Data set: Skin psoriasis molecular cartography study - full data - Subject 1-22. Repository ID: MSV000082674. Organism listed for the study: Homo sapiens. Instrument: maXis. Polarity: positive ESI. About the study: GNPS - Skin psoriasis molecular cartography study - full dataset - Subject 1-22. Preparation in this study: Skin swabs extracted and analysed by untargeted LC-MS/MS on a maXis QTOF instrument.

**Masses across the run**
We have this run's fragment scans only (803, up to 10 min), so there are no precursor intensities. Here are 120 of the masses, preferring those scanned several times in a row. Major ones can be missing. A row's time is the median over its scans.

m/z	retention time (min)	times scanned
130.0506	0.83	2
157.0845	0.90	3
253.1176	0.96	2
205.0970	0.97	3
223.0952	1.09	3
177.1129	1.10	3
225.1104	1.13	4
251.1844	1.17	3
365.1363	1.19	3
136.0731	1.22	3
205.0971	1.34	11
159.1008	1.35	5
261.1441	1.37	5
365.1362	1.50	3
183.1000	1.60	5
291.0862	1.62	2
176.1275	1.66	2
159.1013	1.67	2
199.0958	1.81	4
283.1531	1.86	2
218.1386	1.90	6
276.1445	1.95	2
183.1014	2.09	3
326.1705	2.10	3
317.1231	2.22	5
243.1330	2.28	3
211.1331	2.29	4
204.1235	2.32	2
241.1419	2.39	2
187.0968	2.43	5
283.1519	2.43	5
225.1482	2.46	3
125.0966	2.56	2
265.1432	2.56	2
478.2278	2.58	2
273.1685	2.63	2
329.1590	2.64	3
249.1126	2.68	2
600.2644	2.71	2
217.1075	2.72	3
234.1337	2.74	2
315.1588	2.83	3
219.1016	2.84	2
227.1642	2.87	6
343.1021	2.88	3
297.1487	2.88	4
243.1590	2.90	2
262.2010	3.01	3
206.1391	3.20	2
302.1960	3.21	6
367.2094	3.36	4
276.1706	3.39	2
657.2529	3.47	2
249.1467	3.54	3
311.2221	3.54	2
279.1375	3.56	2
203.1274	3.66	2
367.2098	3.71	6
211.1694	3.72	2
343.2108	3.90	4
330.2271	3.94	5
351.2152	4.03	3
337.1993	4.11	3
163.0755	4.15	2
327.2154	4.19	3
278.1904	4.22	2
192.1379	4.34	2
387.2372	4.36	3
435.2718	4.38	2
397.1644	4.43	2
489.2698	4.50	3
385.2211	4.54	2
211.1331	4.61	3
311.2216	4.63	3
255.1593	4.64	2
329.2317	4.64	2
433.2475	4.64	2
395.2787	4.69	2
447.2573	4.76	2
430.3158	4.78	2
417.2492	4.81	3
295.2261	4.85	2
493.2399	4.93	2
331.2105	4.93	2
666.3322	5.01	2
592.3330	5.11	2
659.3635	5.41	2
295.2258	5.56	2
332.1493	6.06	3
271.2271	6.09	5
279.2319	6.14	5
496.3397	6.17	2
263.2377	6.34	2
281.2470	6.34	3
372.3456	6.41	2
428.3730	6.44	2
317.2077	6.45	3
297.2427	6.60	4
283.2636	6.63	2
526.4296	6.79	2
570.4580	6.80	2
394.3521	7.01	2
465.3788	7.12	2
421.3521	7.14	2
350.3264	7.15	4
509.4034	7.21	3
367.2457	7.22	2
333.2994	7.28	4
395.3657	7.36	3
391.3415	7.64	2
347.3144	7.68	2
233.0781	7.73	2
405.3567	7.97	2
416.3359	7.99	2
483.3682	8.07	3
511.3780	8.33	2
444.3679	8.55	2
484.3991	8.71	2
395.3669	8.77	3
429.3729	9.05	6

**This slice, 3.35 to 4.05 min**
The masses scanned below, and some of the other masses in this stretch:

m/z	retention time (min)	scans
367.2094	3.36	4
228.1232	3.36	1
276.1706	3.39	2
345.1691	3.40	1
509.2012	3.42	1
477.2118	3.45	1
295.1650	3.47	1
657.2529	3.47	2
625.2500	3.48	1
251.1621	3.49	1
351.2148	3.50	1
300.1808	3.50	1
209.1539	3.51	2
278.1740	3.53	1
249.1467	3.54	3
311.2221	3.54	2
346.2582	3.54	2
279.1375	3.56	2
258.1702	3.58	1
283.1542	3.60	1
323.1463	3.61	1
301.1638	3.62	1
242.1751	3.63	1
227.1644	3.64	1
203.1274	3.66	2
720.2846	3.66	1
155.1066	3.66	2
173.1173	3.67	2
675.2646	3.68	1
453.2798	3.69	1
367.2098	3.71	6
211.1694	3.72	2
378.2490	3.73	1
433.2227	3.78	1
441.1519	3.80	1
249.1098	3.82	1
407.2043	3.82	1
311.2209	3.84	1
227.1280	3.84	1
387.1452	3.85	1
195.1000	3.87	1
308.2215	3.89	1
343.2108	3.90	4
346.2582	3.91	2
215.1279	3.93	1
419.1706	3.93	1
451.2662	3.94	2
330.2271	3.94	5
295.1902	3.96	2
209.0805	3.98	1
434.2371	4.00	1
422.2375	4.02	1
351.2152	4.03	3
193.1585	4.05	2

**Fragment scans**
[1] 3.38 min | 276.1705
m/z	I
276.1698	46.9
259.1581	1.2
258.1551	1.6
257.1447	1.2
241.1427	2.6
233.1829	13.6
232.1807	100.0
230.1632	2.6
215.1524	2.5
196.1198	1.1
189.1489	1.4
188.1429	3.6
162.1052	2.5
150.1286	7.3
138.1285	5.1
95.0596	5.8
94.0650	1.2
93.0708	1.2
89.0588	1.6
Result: The ion is C15H22N3O2+.
Annotated peaks: 276.1698 C15H22N3O2+ precursor; 232.1807 C14H22N3+ (CO2 lost); 150.1286 C10H16N+; 138.1285 C9H16N+; 95.0596 C5H7N2+
Candidates for C15H21N3O2 [M+H]+, with the chance of each: 12% CCCCCc1cccn1C(Cc1cnc[nH]1)C(=O)O (in silico); 88% other

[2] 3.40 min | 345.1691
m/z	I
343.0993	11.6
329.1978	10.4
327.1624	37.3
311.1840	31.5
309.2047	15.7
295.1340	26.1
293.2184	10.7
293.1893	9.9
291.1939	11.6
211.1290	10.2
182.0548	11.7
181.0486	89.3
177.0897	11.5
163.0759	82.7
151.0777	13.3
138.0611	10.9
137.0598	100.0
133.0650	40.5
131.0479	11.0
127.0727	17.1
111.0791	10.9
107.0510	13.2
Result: The ion is C20H25O5+.
Annotated peaks: 295.1340 C19H19O3+; 181.0486 C9H9O4+; 177.0897 C11H13O2+; 163.0759 C10H11O2+; 137.0598 C8H9O2+; 133.0650 C9H9O+; 131.0479 C9H7O+; 111.0791 C7H11O+
Candidates, with the chance of each: 10% Secoisolariciresinol, COc1cc(CC(CO)C(CO)Cc2ccc(O)c(OC)c2)ccc1O as [M+H-H2O]+; 6% 3,4-Divanillyltetrahydrofuran, COc1cc(CC2COCC2Cc2ccc(O)c(OC)c2)ccc1O as [M+H]+; 84% other

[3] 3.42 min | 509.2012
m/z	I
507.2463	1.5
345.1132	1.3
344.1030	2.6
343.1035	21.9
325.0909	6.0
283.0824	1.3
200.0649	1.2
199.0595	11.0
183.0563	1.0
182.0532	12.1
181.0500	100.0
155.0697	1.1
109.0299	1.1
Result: Likely formula C25H32O11 ([M+H]+, ion C25H33O11+). Likely class: Tannins.
Annotated peaks: 343.1035 C15H19O9+; 325.0909 C15H17O8+; 199.0595 C9H11O5+; 181.0500 C9H9O4+

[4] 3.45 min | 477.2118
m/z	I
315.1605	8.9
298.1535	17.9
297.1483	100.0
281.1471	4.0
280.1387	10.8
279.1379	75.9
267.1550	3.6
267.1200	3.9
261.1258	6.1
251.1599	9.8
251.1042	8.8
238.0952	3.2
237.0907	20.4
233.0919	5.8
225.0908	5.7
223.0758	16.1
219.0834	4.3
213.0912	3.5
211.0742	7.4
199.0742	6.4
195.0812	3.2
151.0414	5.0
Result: Likely formula C25H32O9 ([M+H]+, ion C25H33O9+).
Annotated peaks: 315.1605 C19H23O4+; 297.1483 C19H21O3+; 279.1379 C19H19O2+; 261.1258 C19H17O+; 237.0907 C16H13O2+; 225.0908 C15H13O2+; 223.0758 C15H11O2+; 211.0742 C14H11O2+; 199.0742 C13H11O2+

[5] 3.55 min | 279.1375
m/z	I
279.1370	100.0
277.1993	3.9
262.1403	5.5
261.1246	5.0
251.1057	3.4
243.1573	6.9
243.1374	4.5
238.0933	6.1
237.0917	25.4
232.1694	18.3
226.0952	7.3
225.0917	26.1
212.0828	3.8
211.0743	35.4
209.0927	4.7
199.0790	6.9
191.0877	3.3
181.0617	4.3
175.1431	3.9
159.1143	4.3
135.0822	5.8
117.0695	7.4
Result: The ion is C19H19O2+.
Annotated peaks: 279.1370 C19H19O2+ precursor; 251.1057 C17H15O2+ (C2H4 lost); 237.0917 C16H13O2+ (C3H6 lost); 225.0917 C15H13O2+ (C4H6 lost); 212.0828 C14H12O2+•; 211.0743 C14H11O2+ (C5H8 lost); 117.0695 C9H9+

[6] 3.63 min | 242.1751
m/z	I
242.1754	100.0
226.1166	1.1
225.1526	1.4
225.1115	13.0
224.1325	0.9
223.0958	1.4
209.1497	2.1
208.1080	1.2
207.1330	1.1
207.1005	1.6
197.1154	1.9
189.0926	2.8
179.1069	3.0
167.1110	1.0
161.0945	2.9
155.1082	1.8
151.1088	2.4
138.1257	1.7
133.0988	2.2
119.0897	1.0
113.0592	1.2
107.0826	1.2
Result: Best ion formula, uncertain: C13H24NO3+. A better scan would help confirm this.

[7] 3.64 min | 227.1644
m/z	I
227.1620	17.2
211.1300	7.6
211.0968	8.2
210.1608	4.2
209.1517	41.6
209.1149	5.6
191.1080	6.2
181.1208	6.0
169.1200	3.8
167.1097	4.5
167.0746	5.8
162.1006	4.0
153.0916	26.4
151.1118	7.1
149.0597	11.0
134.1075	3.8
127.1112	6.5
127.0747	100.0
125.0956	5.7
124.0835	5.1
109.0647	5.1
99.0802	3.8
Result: Likely formula C13H22O3 ([M+H]+, ion C13H23O3+).
Annotated peaks: 227.1620 C13H23O3+ precursor; 153.0916 C9H13O2+ (C4H10O lost); 151.1118 C10H15O+ (C3H8O2 lost); 127.1112 C8H15O+; 127.0747 C7H11O2+; 125.0956 C8H13O+; 109.0647 C7H9O+

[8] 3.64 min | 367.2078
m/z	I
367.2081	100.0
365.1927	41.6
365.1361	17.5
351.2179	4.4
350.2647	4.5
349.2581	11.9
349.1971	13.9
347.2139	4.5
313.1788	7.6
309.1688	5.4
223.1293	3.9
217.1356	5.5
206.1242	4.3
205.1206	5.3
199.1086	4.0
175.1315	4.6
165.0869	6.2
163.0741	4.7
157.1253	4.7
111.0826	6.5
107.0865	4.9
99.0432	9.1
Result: Best ion formula, uncertain: C18H32NaO6+. A better scan would help confirm this.

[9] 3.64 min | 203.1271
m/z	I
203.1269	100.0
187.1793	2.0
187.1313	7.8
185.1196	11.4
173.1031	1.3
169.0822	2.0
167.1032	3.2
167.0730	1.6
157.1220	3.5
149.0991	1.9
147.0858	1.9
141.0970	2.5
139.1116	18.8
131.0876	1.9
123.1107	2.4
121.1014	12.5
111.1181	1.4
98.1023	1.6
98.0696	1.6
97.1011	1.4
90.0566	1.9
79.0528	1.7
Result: The ion is C10H19O4+. A better scan would help confirm this.

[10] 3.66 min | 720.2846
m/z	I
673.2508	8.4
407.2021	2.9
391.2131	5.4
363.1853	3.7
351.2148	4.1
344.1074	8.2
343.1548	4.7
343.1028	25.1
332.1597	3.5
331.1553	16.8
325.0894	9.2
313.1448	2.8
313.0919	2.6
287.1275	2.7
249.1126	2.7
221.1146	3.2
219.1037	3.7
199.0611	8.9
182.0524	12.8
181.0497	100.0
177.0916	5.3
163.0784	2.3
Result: Likely formula C35H42O15 ([M+NH4]+, ion C35H46NO15+). Likely class: Tannins.
Annotated peaks: 673.2508 C34H41O14+ (CH5NO lost); 391.2131 C22H31O6+; 351.2148 C20H31O5+; 343.1548 C20H23O5+; 343.1028 C15H19O9+; 331.1553 C19H23O5+; 325.0894 C15H17O8+; 199.0611 C9H11O5+; 181.0497 C9H9O4+; 177.0916 C11H13O2+
Candidates for C35H42O15 [M+NH4]+, with the chance of each: 15% COc1cc(C2Oc3c(OC)cc(CCCO)cc3C2COC2OC(COC(=O)c3cc(OC)c(O)c(OC)c3)C(O)C(O)C2O)ccc1O (in silico); 6% COc1cc(C2Oc3c(OC)cc(CCCO)cc3C2CO)ccc1OC1OC(COC(=O)c2cc(OC)c(O)c(OC)c2)C(O)C(O)C1O (in silico); 79% other

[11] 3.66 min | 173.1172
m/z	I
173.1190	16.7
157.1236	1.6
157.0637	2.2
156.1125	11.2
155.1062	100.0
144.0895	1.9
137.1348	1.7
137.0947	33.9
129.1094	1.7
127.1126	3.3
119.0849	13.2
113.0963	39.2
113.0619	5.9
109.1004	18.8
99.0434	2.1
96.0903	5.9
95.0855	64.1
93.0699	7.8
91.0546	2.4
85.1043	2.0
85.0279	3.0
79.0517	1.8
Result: Likely formula C9H16O3 ([M+H]+, ion C9H17O3+).
Annotated peaks: 173.1190 C9H17O3+ precursor; 155.1062 C9H15O2+ (H2O lost); 119.0849 C9H11+ (3 H2O lost); 113.0963 C7H13O+ (C2H4O2 lost); 109.1004 C8H13+ (CH2O2 + H2O lost); 95.0855 C7H11+ (C2H6O3 lost); 93.0699 C7H9+
Candidates for C9H16O3 [M+H]+, with the chance of each: 20% 4-oxononanoic acid, CCCCCC(=O)CCC(=O)O; 6% 6-(2-hydroxybutyl)oxan-2-one, CCC(O)CC1CCCC(=O)O1; 74% other

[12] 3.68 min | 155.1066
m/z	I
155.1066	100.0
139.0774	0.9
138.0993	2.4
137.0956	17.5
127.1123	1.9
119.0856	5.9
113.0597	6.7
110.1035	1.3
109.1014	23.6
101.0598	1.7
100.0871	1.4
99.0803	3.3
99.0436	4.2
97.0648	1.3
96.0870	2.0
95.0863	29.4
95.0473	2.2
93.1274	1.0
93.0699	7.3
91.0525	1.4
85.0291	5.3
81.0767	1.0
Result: Elutes with scan 11, and the two masses fit one molecule, C9H16O3, as [M+H]+ there and [M+H-H2O]+ here. That would make the ion C9H15O2+.
Annotated peaks: 155.1066 C9H15O2+ precursor; 137.0956 C9H13O+ (H2O lost); 127.1123 C8H15O+ (CO lost); 119.0856 C9H11+ (2 H2O lost); 113.0597 C6H9O2+ (C3H6 lost); 109.1014 C8H13+ (CH2O2 lost); 101.0598 C5H9O2+ (C4H6 lost); 99.0803 C6H11O+ (C3H4O lost); 99.0436 C5H7O2+ (C4H8 lost); 97.0648 C6H9O+ (C3H6O lost); 95.0863 C7H11+ (C2H4O2 lost); 93.0699 C7H9+ (C2H6O2 lost); 85.0291 C4H5O2+ (C5H10 lost)

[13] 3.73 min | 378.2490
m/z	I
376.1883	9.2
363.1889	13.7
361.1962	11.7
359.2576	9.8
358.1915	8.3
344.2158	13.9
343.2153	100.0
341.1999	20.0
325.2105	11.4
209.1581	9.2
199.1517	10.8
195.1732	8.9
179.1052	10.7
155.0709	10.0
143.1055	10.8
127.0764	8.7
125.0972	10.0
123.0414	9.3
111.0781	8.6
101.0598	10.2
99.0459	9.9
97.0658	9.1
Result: Best ion formula, uncertain: C18H36NO7+. This spectrum alone may not be enough to confirm it.

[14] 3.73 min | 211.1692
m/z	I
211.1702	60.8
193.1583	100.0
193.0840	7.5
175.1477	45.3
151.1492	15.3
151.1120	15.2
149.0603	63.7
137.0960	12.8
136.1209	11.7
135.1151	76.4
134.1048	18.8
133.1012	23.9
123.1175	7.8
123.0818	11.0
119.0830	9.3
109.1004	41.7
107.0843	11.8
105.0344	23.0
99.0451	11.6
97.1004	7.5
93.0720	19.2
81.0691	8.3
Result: Likely formula C13H22O2 ([M+H]+, ion C13H23O2+).
Annotated peaks: 211.1702 C13H23O2+ precursor; 193.1583 C13H21O+ (H2O lost); 175.1477 C13H19+ (2 H2O lost); 151.1492 C11H19+ (C2H4O2 lost); 151.1120 C10H15O+ (C3H8O lost); 137.0960 C9H13O+ (C4H10O lost); 133.1012 C10H13+; 123.1175 C9H15+ (C4H8O2 lost); 109.1004 C8H13+; 107.0843 C8H11+; 99.0451 C5H7O2+; 97.1004 C7H13+; 81.0691 C6H9+

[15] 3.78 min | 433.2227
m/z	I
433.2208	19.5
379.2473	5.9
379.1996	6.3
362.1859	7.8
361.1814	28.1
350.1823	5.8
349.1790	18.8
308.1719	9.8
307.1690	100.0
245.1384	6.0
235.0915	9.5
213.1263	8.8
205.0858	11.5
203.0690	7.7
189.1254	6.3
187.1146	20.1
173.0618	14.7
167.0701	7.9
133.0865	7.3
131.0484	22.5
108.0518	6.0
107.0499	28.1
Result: Likely formula C24H32O7 ([M+H]+, ion C24H33O7+).
Annotated peaks: 433.2208 C24H33O7+ precursor; 361.1814 C24H25O3+; 349.1790 C23H25O3+; 307.1690 C21H23O2+; 245.1384 C12H21O5+; 213.1263 C15H17O+; 205.0858 C12H13O3+; 203.0690 C12H11O3+; 167.0701 C9H11O3+; 131.0484 C9H7O+; 107.0499 C7H7O+

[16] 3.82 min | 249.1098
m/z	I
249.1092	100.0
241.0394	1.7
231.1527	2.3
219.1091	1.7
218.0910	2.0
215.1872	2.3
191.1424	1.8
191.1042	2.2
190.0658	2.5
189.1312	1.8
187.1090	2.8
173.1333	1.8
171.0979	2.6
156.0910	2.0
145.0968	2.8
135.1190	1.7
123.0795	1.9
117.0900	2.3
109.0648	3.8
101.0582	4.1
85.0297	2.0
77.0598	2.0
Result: Best ion formula, uncertain: C12H18NaO4+.

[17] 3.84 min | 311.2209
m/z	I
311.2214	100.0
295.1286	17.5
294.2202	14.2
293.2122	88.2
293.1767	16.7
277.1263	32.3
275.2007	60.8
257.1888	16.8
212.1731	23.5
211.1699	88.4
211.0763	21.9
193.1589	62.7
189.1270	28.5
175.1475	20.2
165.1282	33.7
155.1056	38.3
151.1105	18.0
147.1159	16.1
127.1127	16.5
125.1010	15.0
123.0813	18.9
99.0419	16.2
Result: The ion is C18H31O4+.
Annotated peaks: 311.2214 C18H31O4+ precursor; 294.2202 C18H30O3+•; 293.2122 C18H29O3+ (H2O lost); 275.2007 C18H27O2+ (2 H2O lost); 257.1888 C18H25O+ (3 H2O lost); 211.1699 C13H23O2+; 193.1589 C13H21O+; 175.1475 C13H19+; 165.1282 C11H17O+; 155.1056 C9H15O2+; 151.1105 C10H15O+; 147.1159 C11H15+; 127.1127 C8H15O+; 123.0813 C8H11O+

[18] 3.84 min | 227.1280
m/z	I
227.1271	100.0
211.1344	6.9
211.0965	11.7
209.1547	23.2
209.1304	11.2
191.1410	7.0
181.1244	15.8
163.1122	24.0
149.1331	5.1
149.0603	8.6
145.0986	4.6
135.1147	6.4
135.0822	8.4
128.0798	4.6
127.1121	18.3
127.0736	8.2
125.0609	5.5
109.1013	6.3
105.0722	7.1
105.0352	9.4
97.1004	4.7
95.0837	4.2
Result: The ion is C12H19O4+.

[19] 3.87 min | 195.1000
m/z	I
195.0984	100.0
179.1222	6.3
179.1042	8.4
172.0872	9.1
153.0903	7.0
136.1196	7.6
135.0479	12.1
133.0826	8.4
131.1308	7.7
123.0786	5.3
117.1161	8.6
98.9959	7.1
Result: Best ion formula, uncertain: C9H16NaO3+. A better scan would help confirm this.

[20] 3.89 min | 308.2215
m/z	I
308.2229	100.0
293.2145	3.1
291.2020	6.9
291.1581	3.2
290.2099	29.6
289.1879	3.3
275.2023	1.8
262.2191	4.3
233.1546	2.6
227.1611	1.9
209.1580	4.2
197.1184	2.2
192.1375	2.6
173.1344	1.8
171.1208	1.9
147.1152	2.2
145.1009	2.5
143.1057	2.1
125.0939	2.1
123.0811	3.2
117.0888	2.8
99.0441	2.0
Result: Likely formula C18H29NO3 ([M+H]+, ion C18H30NO3+).
Annotated peaks: 308.2229 C18H30NO3+ precursor; 290.2099 C18H28NO2+ (H2O lost); 233.1546 C15H21O2+ (C3H9NO lost); 197.1184 C11H17O3+; 192.1375 C12H18NO+; 145.1009 C11H13+; 143.1057 C8H15O2+; 123.0811 C8H11O+; 99.0441 C5H7O2+

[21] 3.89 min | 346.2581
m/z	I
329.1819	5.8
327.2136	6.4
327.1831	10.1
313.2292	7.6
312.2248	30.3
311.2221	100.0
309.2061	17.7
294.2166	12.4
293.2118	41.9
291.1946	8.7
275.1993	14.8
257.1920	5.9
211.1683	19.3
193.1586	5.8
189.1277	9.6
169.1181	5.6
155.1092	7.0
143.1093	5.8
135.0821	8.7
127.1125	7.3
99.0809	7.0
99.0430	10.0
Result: Likely formula C18H32O5 ([M+NH4]+, ion C18H36NO5+).
Annotated peaks: 311.2221 C18H31O4+ (H2O + NH3 lost); 293.2118 C18H29O3+ (2 H2O + NH3 lost); 275.1993 C18H27O2+; 211.1683 C13H23O2+; 189.1277 C13H17O+; 127.1125 C8H15O+; 99.0809 C6H11O+; 99.0430 C5H7O2+

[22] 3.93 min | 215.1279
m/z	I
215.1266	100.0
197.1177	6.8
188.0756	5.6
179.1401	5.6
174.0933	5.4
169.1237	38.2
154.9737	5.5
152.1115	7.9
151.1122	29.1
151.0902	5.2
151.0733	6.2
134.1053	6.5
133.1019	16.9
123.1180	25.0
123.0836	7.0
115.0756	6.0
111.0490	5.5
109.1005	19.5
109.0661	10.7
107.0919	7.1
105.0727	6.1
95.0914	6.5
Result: Likely formula C11H18O4 ([M+H]+, ion C11H19O4+).

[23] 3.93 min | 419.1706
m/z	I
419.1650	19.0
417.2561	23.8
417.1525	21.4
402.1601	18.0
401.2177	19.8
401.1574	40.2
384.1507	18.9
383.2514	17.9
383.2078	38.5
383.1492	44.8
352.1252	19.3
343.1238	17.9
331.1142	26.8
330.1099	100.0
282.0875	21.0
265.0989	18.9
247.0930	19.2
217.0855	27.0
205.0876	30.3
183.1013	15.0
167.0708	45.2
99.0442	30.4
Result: Tentatively syringaresinol, COc1cc(C2OCC3C(c4cc(OC)c(O)c(OC)c4)OCC23)cc(OC)c1O or a related isomer (C22H26O8, [M+H]+).

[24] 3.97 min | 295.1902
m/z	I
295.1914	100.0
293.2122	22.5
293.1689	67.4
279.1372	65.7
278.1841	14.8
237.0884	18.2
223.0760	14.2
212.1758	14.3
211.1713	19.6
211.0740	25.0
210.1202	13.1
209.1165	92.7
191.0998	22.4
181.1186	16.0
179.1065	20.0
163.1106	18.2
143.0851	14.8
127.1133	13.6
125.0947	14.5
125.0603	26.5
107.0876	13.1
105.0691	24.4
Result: The ion is C17H27O4+.

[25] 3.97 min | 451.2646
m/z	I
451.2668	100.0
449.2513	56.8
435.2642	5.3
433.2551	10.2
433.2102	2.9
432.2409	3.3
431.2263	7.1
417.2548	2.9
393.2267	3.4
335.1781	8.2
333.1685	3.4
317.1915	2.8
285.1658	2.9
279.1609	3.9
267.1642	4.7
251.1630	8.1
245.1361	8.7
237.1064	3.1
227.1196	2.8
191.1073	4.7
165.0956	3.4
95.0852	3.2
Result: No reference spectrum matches. Formula: undetermined. Mass differences fit H2O to 433.2551. Small ions: 95.0852 C7H11+.

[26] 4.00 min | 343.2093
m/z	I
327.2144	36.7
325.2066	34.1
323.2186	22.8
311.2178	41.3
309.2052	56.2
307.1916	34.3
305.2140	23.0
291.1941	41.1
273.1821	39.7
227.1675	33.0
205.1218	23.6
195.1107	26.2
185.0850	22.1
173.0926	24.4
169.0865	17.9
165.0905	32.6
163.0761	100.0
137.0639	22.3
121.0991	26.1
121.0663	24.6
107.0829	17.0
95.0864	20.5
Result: Best ion formula, uncertain: C18H31O6+. A better scan would help confirm this.

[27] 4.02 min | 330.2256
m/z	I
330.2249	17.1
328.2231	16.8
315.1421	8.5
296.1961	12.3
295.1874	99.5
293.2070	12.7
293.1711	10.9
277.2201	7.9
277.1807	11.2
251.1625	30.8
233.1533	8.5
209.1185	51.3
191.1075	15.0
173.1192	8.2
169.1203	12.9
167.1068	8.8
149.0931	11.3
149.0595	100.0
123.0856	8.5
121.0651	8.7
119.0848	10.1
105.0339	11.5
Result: The ion is C17H32NO5+. A better scan would help confirm this.

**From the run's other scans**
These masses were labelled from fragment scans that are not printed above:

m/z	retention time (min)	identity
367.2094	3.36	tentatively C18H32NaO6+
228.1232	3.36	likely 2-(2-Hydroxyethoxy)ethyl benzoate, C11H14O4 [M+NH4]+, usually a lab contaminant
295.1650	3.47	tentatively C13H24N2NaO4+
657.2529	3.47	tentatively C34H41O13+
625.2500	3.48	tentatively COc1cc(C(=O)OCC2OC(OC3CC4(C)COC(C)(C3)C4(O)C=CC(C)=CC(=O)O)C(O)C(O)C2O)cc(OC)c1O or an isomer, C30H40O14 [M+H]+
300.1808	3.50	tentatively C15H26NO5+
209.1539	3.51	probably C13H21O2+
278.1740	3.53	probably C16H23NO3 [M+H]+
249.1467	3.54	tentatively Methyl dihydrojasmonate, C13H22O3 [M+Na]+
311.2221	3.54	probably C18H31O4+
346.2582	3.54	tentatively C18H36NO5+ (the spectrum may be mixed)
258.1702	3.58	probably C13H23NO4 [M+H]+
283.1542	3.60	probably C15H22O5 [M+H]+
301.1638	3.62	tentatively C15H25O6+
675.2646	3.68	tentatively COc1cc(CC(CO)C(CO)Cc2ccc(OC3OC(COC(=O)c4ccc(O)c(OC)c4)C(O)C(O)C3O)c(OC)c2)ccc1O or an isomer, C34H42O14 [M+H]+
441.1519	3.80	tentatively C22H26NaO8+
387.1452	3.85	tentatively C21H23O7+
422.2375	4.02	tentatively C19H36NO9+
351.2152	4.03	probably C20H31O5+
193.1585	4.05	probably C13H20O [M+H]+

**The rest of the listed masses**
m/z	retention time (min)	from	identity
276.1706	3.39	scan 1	C15H22N3O2+
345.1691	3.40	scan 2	C20H25O5+
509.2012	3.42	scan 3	probably C25H32O11 [M+H]+
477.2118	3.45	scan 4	probably C25H32O9 [M+H]+
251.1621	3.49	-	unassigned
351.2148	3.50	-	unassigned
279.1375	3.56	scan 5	C19H19O2+
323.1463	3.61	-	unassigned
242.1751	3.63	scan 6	tentatively C13H24NO3+
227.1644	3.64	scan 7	probably C13H22O3 [M+H]+
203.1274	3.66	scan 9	probably C10H19O4+
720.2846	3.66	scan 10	probably C35H42O15 [M+NH4]+
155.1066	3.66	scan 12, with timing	probably [M+H-H2O]+ of the molecule that gives 173.1173 (C9H16O3)
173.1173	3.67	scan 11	probably C9H16O3 [M+H]+
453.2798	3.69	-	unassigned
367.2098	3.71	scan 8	tentatively C18H32NaO6+
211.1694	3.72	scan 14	probably C13H22O2 [M+H]+
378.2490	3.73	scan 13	tentatively C18H36NO7+
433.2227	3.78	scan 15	probably C24H32O7 [M+H]+
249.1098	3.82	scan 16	tentatively C12H18NaO4+
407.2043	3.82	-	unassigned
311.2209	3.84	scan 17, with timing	probably [M+H-H2O]+ of the molecule that gives 346.2582 (C18H32O5)
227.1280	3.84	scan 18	probably C12H19O4+
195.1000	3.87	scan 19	tentatively C9H16NaO3+
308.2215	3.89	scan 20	probably C18H29NO3 [M+H]+
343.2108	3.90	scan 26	tentatively C18H31O6+
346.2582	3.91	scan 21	probably C18H32O5 [M+NH4]+
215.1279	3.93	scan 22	probably C11H18O4 [M+H]+
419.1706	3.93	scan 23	tentatively syringaresinol or an isomer, C22H26O8 [M+H]+
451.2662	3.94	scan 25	unassigned
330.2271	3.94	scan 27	probably C17H32NO5+
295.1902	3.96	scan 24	probably C17H27O4+
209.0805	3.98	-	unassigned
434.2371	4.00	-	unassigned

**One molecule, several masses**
- At 3.67 min, 2 masses probably come from one molecule, C9H16O3: 173.1173 [M+H]+ and 155.1066 [M+H-H2O]+.
- At 3.91 min, 2 masses probably come from one molecule, C18H32O5: 346.2582 [M+NH4]+ and 311.2209 [M+H-H2O]+.